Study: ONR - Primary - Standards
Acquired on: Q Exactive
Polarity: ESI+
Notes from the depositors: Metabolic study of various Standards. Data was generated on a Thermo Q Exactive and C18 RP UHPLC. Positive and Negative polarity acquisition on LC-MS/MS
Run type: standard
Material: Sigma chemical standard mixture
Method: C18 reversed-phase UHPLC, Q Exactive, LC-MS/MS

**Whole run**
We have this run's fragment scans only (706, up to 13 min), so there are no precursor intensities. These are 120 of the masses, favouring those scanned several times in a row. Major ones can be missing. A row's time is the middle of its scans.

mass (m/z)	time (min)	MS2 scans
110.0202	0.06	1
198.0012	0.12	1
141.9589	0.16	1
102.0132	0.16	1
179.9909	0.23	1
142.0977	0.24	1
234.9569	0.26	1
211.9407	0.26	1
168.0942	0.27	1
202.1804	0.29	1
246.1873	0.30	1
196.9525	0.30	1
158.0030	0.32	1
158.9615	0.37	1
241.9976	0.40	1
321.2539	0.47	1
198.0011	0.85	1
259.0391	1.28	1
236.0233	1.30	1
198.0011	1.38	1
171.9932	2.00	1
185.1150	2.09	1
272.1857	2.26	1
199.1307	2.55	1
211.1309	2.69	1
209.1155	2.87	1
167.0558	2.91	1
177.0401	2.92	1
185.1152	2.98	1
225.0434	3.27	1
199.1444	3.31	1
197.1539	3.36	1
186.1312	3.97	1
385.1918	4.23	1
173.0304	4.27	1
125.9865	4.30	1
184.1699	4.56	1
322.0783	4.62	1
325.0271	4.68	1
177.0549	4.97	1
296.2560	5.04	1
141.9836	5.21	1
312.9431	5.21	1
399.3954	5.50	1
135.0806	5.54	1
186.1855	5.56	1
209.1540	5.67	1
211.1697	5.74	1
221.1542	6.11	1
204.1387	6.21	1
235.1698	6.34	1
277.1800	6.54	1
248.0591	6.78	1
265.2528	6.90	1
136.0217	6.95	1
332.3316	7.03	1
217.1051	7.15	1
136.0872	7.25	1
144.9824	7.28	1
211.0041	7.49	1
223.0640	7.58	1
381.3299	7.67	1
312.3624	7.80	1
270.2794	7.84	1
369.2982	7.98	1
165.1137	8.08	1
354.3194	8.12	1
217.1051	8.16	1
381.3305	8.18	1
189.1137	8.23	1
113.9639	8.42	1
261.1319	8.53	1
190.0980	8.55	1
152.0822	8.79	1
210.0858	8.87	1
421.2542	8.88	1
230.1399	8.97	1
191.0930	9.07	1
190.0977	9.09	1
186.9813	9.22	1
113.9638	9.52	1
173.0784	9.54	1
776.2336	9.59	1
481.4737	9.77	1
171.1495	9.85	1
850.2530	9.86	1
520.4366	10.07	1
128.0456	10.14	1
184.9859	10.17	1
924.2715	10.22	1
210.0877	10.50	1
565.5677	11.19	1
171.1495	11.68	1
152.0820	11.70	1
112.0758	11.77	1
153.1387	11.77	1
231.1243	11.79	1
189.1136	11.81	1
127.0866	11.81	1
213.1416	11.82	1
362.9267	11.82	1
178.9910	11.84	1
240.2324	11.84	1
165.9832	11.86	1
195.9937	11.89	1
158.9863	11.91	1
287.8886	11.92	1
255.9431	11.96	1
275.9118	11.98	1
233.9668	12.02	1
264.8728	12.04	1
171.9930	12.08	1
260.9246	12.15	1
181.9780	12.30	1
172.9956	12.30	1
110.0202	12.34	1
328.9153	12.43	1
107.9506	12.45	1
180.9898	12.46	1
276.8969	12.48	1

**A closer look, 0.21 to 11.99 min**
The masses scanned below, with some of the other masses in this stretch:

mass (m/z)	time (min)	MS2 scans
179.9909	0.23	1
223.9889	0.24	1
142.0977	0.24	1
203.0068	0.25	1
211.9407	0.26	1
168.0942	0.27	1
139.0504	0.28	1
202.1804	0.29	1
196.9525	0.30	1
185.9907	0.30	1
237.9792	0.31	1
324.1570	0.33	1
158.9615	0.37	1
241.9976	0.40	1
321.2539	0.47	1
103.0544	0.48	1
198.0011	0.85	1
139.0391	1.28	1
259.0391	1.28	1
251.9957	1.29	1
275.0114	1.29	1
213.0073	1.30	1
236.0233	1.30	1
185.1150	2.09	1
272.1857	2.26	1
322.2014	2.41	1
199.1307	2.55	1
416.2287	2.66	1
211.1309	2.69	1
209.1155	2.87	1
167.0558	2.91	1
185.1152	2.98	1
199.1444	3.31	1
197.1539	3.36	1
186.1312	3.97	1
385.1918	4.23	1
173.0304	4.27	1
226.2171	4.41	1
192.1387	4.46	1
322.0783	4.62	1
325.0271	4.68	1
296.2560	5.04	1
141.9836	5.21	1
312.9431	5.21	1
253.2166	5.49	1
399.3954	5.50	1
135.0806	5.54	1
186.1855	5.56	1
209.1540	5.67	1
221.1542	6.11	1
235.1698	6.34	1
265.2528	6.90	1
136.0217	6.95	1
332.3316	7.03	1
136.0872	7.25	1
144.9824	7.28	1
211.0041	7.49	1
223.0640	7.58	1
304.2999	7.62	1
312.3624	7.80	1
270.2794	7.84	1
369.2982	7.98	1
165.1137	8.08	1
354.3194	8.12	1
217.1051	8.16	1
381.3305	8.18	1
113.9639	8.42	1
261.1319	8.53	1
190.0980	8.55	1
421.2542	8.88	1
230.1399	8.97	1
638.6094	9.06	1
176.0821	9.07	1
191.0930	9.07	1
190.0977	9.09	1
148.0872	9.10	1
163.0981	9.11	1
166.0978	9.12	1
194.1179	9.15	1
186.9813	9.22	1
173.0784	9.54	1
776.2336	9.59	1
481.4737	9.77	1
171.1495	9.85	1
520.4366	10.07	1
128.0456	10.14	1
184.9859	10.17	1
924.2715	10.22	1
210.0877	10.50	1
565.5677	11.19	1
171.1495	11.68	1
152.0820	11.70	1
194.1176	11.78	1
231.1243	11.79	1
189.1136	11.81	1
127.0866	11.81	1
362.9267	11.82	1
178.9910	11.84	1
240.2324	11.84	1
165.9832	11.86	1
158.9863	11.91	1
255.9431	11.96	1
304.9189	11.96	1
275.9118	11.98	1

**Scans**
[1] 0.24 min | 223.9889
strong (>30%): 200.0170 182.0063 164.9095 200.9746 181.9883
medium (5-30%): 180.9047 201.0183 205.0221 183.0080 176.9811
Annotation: Reads as inorganic or metal-containing ion. A better scan would help confirm this. Confidence 0.78.

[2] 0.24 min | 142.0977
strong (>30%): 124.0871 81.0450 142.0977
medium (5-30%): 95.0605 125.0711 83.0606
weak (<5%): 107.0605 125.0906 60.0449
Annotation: [M+H]+, C6H11N3O, NC(CO)Cc1cnc[nH]1, Histidinol [level 2]. Class: Organic nitrogen compounds > Organonitrogen compounds.
Fragment ions: 142.0977: C6H12N3O+ (precursor); 125.0711: C6H9N2O+; 124.0871: C6H10N3+; 107.0605: C6H7N2+; 95.0605: C5H7N2+; 83.0606: C4H7N2+ (piece *Cc1cnc[nH]1); 81.0450: C4H5N2+ (piece *Cc1cnc[nH]1); 60.0449: C2H6NO+

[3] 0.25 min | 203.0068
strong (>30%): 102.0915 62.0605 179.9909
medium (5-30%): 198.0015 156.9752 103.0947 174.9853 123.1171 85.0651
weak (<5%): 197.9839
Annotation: No formula scored well. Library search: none.

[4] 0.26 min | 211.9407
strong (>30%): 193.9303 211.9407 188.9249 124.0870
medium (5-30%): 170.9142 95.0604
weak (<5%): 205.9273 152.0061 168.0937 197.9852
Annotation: Mass differences fit H2O to 193.9303. No formula scored well. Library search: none.

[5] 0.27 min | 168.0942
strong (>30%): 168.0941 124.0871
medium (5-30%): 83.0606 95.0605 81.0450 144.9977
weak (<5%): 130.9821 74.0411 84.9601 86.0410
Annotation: No formula scored well. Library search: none.

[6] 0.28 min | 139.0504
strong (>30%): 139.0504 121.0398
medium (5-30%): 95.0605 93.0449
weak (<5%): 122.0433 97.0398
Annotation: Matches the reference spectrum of Urocanic acid. Formula C6H6N2O2, ion [M+H]+, structure O=C(O)C=Cc1c[nH]cn1.
Fragment ions: 139.0504: C6H7N2O2+ (precursor); 121.0398: C6H5N2O+; 97.0398: C4H5N2O+; 95.0605: C5H7N2+; 93.0449: C5H5N2+

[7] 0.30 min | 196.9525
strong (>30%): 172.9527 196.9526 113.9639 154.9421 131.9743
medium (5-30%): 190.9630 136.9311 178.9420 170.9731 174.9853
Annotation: Reads as inorganic or metal-containing ion. Confidence 0.65.

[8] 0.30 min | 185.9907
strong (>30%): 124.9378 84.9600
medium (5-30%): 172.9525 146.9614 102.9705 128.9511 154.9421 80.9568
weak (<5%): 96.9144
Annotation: Reads as inorganic or metal-containing ion. Confidence 0.65.

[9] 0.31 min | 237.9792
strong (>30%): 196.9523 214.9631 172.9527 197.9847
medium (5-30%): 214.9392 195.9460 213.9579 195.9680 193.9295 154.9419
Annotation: Reads as inorganic or metal-containing ion. Confidence 0.65.

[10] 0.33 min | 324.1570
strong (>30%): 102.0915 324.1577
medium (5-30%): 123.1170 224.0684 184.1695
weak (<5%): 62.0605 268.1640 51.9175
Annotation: Formula candidates: C13H27NO6P+ 0.11. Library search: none.

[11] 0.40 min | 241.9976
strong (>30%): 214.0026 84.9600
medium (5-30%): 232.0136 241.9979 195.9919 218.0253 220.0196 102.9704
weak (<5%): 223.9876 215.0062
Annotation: Tentative composition C10H6NNaO3P+. Confidence 0.60.

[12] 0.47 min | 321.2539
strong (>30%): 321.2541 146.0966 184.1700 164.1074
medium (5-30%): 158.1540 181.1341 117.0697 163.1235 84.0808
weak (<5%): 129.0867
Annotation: Ion C19H33N2O2+, likely [M+H]+ of C19H32N2O2; structure open. Confidence 0.92.
Fragment ions: 321.2541: C19H33N2O2+ (precursor); 184.1700: C11H22NO+; 181.1341: C10H17N2O+; 164.1074: C10H14NO+; 163.1235: C10H15N2+; 158.1540: C9H20NO+; 146.0966: C10H12N+; 117.0697: C9H9+; 84.0808: C5H10N+

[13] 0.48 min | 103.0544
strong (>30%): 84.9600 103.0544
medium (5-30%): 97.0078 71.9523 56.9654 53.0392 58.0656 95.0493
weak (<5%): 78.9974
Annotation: Ion formula C8H7+; adduct and structure open. This ion alone may not settle the call. Much of the strong signal is not assigned to this ion.

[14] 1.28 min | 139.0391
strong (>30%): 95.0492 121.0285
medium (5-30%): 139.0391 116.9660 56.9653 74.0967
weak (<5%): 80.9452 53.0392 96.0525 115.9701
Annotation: Ion C7H7O3+, likely [M+H]+ of C7H6O3; structure open. Confidence 1.00. Class: Benzene and substituted derivatives.
Chance of each structure for C7H6O3 [M+H]+: 31% 4-Hydroxybenzoic acid, O=C(O)c1ccc(O)cc1; 20% 3-oxocyclohexa-1,4-diene-1-carboxylic acid, O=C1C=CCC(C(=O)O)=C1; 49% not listed
Fragment ions: 139.0391: C7H7O3+ (precursor); 121.0285: C7H5O2+; 95.0492: C6H7O+; 53.0392: C4H5+

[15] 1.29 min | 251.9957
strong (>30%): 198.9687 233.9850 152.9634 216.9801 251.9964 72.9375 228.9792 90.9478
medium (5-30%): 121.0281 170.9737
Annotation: Reads as inorganic or metal-containing ion. Confidence 0.80.

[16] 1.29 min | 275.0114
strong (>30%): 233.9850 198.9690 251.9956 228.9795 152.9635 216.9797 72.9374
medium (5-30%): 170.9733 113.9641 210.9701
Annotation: Reads as inorganic or metal-containing ion. Confidence 0.80.

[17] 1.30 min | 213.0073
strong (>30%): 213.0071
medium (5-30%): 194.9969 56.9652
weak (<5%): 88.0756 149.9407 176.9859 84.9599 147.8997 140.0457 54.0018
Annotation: Mass differences fit H2O to 194.9969, 2 H2O to 176.9859. No formula scored well. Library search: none.

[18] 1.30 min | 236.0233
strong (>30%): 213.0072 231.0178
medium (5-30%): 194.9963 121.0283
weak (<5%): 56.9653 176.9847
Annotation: Reads as metal adduct ion. Confidence 0.85.

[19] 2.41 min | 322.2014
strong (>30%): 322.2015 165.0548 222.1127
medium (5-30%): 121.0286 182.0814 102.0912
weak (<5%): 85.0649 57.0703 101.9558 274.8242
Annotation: Ion C18H28NO4+, likely [M+H]+ of C18H27NO4; structure open. Confidence 0.81.
Chance of each structure for C18H27NO4 [M+H]+: 19% N-(3-cyclohexyloxypropyl)-2,5-dimethoxybenzamide, COc1ccc(OC)c(C(=O)NCCCOC2CCCCC2)c1; 8% N-(3-cyclohexyloxypropyl)-2,4-dimethoxybenzamide, COc1ccc(C(=O)NCCCOC2CCCCC2)c(OC)c1; 6% Tyr-C9:0, CCCCCCCCC(=O)NC(Cc1ccc(O)cc1)C(=O)O; 4% N-(3-cyclohexyloxypropyl)-2,3-dimethoxybenzamide, COc1cccc(C(=O)NCCCOC2CCCCC2)c1OC; 4% N-(3-cyclohexyloxypropyl)-3,4-dimethoxybenzamide, COc1ccc(C(=O)NCCCOC2CCCCC2)cc1OC; 59% not listed
Fragment ions: 322.2015: C18H28NO4+ (precursor); 222.1127: C12H16NO3+; 182.0814: C9H12NO3+; 165.0548: C9H9O3+; 121.0286: C7H5O2+; 102.0912: C5H12NO+; 85.0649: C5H9O+; 57.0703: C4H9+

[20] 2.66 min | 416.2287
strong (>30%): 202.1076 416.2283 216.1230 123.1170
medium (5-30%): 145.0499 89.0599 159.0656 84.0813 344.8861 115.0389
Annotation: Ion C20H34NO8+, likely [M+H]+ of C20H33NO8; structure open. Confidence 0.92.
Chance of each structure for C20H33NO8 [M+H]+: 21% COC(=O)CCC(=O)OC1CC(C)(C)N(CCOC(=O)CCC(=O)O)C(C)(C)C1 (in silico); 79% not listed
Fragment ions: 416.2283: C20H34NO8+ (precursor); 216.1230: C10H18NO4+; 202.1076: C9H16NO4+; 159.0656: C7H11O4+; 145.0499: C6H9O4+; 123.1170: C9H15+; 115.0389: C5H7O3+; 89.0599: C4H9O2+; 84.0813: C5H10N+

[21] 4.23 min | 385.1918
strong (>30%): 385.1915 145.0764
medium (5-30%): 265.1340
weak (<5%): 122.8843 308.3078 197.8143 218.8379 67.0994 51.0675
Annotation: Tentative composition C25H25N2O2+. Confidence 0.73.
Fragment ions: 385.1915: C25H25N2O2+ (precursor); 265.1340: C17H17N2O+; 145.0764: C9H9N2+

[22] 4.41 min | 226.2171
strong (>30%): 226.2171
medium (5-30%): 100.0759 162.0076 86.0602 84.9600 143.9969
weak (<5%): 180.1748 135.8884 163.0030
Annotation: Ion formula C14H28NO+; adduct and structure open. This ion alone may not settle the call. Confidence 0.93.
Fragment ions: 226.2171: C14H28NO+ (precursor); 180.1748: C12H22N+; 100.0759: C5H10NO+; 86.0602: C4H8NO+

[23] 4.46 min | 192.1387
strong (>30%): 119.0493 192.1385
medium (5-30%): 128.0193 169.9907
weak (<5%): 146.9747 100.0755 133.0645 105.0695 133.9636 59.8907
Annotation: Ion formula C12H18NO+; adduct and structure open. Confidence 1.00.
Fragment ions: 192.1385: C12H18NO+ (precursor); 119.0493: C8H7O+; 100.0755: C5H10NO+

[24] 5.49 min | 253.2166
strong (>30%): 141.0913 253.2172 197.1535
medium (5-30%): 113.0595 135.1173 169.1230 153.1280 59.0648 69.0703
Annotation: Ion formula C16H29O2+; adduct and structure open. Confidence 0.99.
Fragment ions: 253.2172: C16H29O2+ (precursor); 197.1535: C12H21O2+; 169.1230: C10H17O2+; 153.1280: C10H17O+; 141.0913: C8H13O2+; 135.1173: C10H15+; 113.0595: C6H9O2+; 69.0703: C5H9+

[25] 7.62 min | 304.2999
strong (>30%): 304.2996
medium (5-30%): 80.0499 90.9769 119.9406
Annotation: Ion formula C21H38N+; adduct and structure open. Confidence 1.00.
Fragment ions: 304.2996: C21H38N+ (precursor); 80.0499: C5H6N+

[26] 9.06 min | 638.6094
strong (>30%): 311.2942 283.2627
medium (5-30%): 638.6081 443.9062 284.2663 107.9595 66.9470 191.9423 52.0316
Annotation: Tentative composition C40H80NO4+. Confidence 0.84.
Fragment ions: 638.6081: C40H80NO4+ (precursor); 311.2942: C20H39O2+; 283.2627: C18H35O2+

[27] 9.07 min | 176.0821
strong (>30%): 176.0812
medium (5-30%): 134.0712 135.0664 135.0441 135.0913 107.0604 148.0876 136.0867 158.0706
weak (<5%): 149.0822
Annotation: Ion C9H10N3O+, likely [M+H]+ of C9H9N3O; structure open. Confidence 0.81.
Fragment ions: 176.0812: C9H10N3O+ (precursor); 158.0706: C9H8N3+; 148.0876: C8H10N3+; 134.0712: C7H8N3+; 107.0604: C6H7N2+

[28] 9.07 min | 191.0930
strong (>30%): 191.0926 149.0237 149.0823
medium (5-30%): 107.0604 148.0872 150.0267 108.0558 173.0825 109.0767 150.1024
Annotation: Ion C9H11N4O+, likely [M+H]+ of C9H10N4O; structure open. Confidence 0.71.
Chance of each structure for C9H10N4O [M+H]+: 10% N-(2-amino-3H-benzimidazol-5-yl)acetamide, CC(=O)Nc1ccc2nc(N)[nH]c2c1; 90% not listed
Fragment ions: 191.0926: C9H11N4O+ (precursor); 173.0825: C9H9N4+; 149.0823: C7H9N4+; 148.0872: C8H10N3+; 109.0767: C6H9N2+; 108.0558: C5H6N3+; 107.0604: C6H7N2+

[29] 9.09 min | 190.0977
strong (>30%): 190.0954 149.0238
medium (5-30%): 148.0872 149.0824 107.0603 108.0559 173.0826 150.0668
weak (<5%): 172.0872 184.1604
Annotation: Mass differences fit C2H2O to 148.0872. No formula scored well. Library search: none.

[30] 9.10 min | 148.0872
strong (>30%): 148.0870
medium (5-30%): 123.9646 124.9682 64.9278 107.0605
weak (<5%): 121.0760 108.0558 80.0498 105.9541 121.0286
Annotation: Ion C8H10N3+, likely [M+H]+ of C8H9N3; structure open.

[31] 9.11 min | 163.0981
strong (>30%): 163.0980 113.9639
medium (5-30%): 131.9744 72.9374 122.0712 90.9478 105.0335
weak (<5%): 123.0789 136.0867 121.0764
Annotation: Tentative composition C8H11N4+.

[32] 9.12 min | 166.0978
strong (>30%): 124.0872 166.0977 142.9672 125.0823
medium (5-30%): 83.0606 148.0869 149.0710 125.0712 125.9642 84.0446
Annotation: Ion C8H12N3O+, likely [M+H]+ of C8H11N3O; structure open. Confidence 0.81.
Fragment ions: 166.0977: C8H12N3O+ (precursor); 149.0710: C8H9N2O+; 148.0869: C8H10N3+; 125.0712: C6H9N2O+; 124.0872: C6H10N3+; 84.0446: C4H6NO+; 83.0606: C4H7N2+

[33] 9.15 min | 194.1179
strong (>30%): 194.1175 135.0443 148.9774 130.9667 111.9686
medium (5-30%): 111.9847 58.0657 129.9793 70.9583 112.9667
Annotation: Ion C11H16NO2+, likely [M]+ of C11H16NO2; structure open. Much of the strong signal is not assigned to this ion.

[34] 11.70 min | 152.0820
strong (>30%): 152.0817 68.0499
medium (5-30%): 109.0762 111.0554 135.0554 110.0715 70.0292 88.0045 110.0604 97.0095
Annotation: Tentative composition C7H10N3O+. Confidence 0.72.
Fragment ions: 152.0817: C7H10N3O+ (precursor); 135.0554: C7H7N2O+; 111.0554: C5H7N2O+; 110.0715: C5H8N3+; 110.0604: C6H8NO+; 109.0762: C6H9N2+; 70.0292: C3H4NO+; 68.0499: C4H6N+

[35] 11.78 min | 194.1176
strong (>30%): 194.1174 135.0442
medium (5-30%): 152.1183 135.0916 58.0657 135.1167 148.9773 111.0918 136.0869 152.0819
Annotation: Ion formula C11H16NO2+; adduct and structure open. Confidence 1.00.
Chance of each structure for C11H16NO2 [M]+: 38% (4-carboxyphenyl)methyl-trimethylazanium, C[N+](C)(C)Cc1ccc(C(=O)O)cc1; 62% not listed
Fragment ions: 194.1174: C11H16NO2+ (precursor); 135.1167: C10H15+; 135.0442: C8H7O2+; 58.0657: C3H8N+

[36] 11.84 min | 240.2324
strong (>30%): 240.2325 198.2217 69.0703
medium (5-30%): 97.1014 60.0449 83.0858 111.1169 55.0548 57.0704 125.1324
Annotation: Level 3: related to the [M+H-H2O]+ ion of N-(10-hydroxy-10-methylundecyl)acetamide, CC(=O)NCCCCCCCCCC(C)(C)O, with +CH2 (+14.0157 Da). That gives C15H30NO+. Reads as one more CH2 (methylated form or homolog). The formula is firmer than the structure.
Fragment ions: 240.2325: C15H30NO+ (precursor); 198.2217: C13H28N+; 125.1324: C9H17+; 111.1169: C8H15+; 97.1014: C7H13+; 83.0858: C6H11+; 69.0703: C5H9+; 60.0449: C2H6NO+; 57.0704: C4H9+; 55.0548: C4H7+

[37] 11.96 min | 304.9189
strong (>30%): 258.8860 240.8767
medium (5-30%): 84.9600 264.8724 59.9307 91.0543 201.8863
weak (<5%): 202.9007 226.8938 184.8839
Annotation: Reads as inorganic or metal-containing ion. Confidence 0.80.

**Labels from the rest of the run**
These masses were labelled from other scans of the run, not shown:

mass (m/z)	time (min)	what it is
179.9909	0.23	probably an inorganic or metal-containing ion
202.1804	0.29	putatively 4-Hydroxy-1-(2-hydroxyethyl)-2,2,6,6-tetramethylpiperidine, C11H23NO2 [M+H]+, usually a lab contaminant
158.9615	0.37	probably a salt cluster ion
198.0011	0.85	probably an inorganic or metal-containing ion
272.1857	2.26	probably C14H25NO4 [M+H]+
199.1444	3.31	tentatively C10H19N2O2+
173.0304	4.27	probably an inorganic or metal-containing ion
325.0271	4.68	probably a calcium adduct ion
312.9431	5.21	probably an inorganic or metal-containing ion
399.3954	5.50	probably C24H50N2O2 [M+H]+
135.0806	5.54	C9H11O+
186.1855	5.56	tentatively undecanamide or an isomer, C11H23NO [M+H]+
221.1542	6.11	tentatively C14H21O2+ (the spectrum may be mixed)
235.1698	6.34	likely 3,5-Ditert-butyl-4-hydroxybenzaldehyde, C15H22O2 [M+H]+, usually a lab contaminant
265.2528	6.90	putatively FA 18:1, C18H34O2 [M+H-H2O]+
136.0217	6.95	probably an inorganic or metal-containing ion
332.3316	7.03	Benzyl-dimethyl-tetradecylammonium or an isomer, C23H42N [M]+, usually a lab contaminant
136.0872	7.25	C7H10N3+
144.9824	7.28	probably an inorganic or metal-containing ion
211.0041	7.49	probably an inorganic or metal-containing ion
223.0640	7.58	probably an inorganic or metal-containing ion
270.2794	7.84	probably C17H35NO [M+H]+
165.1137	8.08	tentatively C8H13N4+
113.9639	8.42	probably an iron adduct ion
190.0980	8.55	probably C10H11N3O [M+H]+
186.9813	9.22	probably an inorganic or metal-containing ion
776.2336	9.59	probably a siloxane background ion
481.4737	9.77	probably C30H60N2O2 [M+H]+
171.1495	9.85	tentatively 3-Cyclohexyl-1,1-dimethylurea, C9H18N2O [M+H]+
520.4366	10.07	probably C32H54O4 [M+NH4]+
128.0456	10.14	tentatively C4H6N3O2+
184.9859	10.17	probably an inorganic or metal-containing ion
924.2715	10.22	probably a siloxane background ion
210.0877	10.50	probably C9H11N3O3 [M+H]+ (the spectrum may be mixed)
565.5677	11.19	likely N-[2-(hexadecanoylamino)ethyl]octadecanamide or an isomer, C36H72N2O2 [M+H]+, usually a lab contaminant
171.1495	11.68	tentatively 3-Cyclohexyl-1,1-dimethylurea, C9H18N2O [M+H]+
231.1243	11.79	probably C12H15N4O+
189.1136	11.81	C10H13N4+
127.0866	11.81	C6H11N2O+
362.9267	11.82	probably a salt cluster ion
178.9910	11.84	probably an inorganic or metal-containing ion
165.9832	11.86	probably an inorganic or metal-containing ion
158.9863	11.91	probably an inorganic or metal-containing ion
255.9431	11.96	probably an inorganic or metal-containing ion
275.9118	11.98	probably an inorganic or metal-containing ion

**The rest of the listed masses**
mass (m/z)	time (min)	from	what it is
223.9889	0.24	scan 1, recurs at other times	probably an inorganic or metal-containing ion (perhaps background, or a peak's tail)
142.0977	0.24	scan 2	putatively Histidinol, C6H11N3O [M+H]+
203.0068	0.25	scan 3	unknown
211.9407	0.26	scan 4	unknown
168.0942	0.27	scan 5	unknown
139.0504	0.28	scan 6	putatively Urocanic acid, C6H6N2O2 [M+H]+
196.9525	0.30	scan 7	probably an inorganic or metal-containing ion
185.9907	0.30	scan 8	probably an inorganic or metal-containing ion
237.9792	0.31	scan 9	probably an inorganic or metal-containing ion
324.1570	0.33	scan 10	unknown
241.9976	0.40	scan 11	tentatively C10H6NNaO3P+
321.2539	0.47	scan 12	probably C19H32N2O2 [M+H]+
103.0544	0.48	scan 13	probably C8H7+ (the spectrum may be mixed)
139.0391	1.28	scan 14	probably C7H6O3 [M+H]+
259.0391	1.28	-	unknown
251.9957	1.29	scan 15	probably an inorganic or metal-containing ion
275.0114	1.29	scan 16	probably an inorganic or metal-containing ion
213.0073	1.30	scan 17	unknown
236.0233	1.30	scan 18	probably a metal adduct ion
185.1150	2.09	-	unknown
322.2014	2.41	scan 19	probably C18H27NO4 [M+H]+
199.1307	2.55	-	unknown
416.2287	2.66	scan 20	probably C20H33NO8 [M+H]+
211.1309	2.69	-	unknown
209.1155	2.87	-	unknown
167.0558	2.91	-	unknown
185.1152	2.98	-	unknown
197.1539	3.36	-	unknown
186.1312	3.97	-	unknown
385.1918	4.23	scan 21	tentatively C25H25N2O2+
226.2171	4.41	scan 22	probably C14H28NO+
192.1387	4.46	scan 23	C12H18NO+
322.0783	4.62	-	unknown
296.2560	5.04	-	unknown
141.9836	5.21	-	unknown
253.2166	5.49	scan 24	C16H29O2+
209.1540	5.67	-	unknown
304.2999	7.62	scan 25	C21H38N+
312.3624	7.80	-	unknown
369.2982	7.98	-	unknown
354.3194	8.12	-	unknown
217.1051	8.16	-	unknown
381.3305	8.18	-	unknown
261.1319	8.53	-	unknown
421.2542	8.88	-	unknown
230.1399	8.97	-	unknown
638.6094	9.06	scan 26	tentatively C40H80NO4+
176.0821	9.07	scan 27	probably C9H9N3O [M+H]+
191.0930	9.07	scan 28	probably C9H10N4O [M+H]+
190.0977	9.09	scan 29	unknown
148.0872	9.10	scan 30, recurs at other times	probably C8H9N3 [M+H]+ (perhaps background, or a peak's tail)
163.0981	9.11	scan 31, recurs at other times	tentatively C8H11N4+ (perhaps background, or a peak's tail)
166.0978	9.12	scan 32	probably C8H11N3O [M+H]+
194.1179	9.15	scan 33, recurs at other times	probably C11H16NO2 [M]+ (the spectrum may be mixed) (perhaps background, or a peak's tail)
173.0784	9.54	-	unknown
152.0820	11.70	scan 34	tentatively C7H10N3O+
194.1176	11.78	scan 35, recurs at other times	C11H16NO2+ (perhaps background, or a peak's tail)
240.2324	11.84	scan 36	C15H30NO+
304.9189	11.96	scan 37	probably an inorganic or metal-containing ion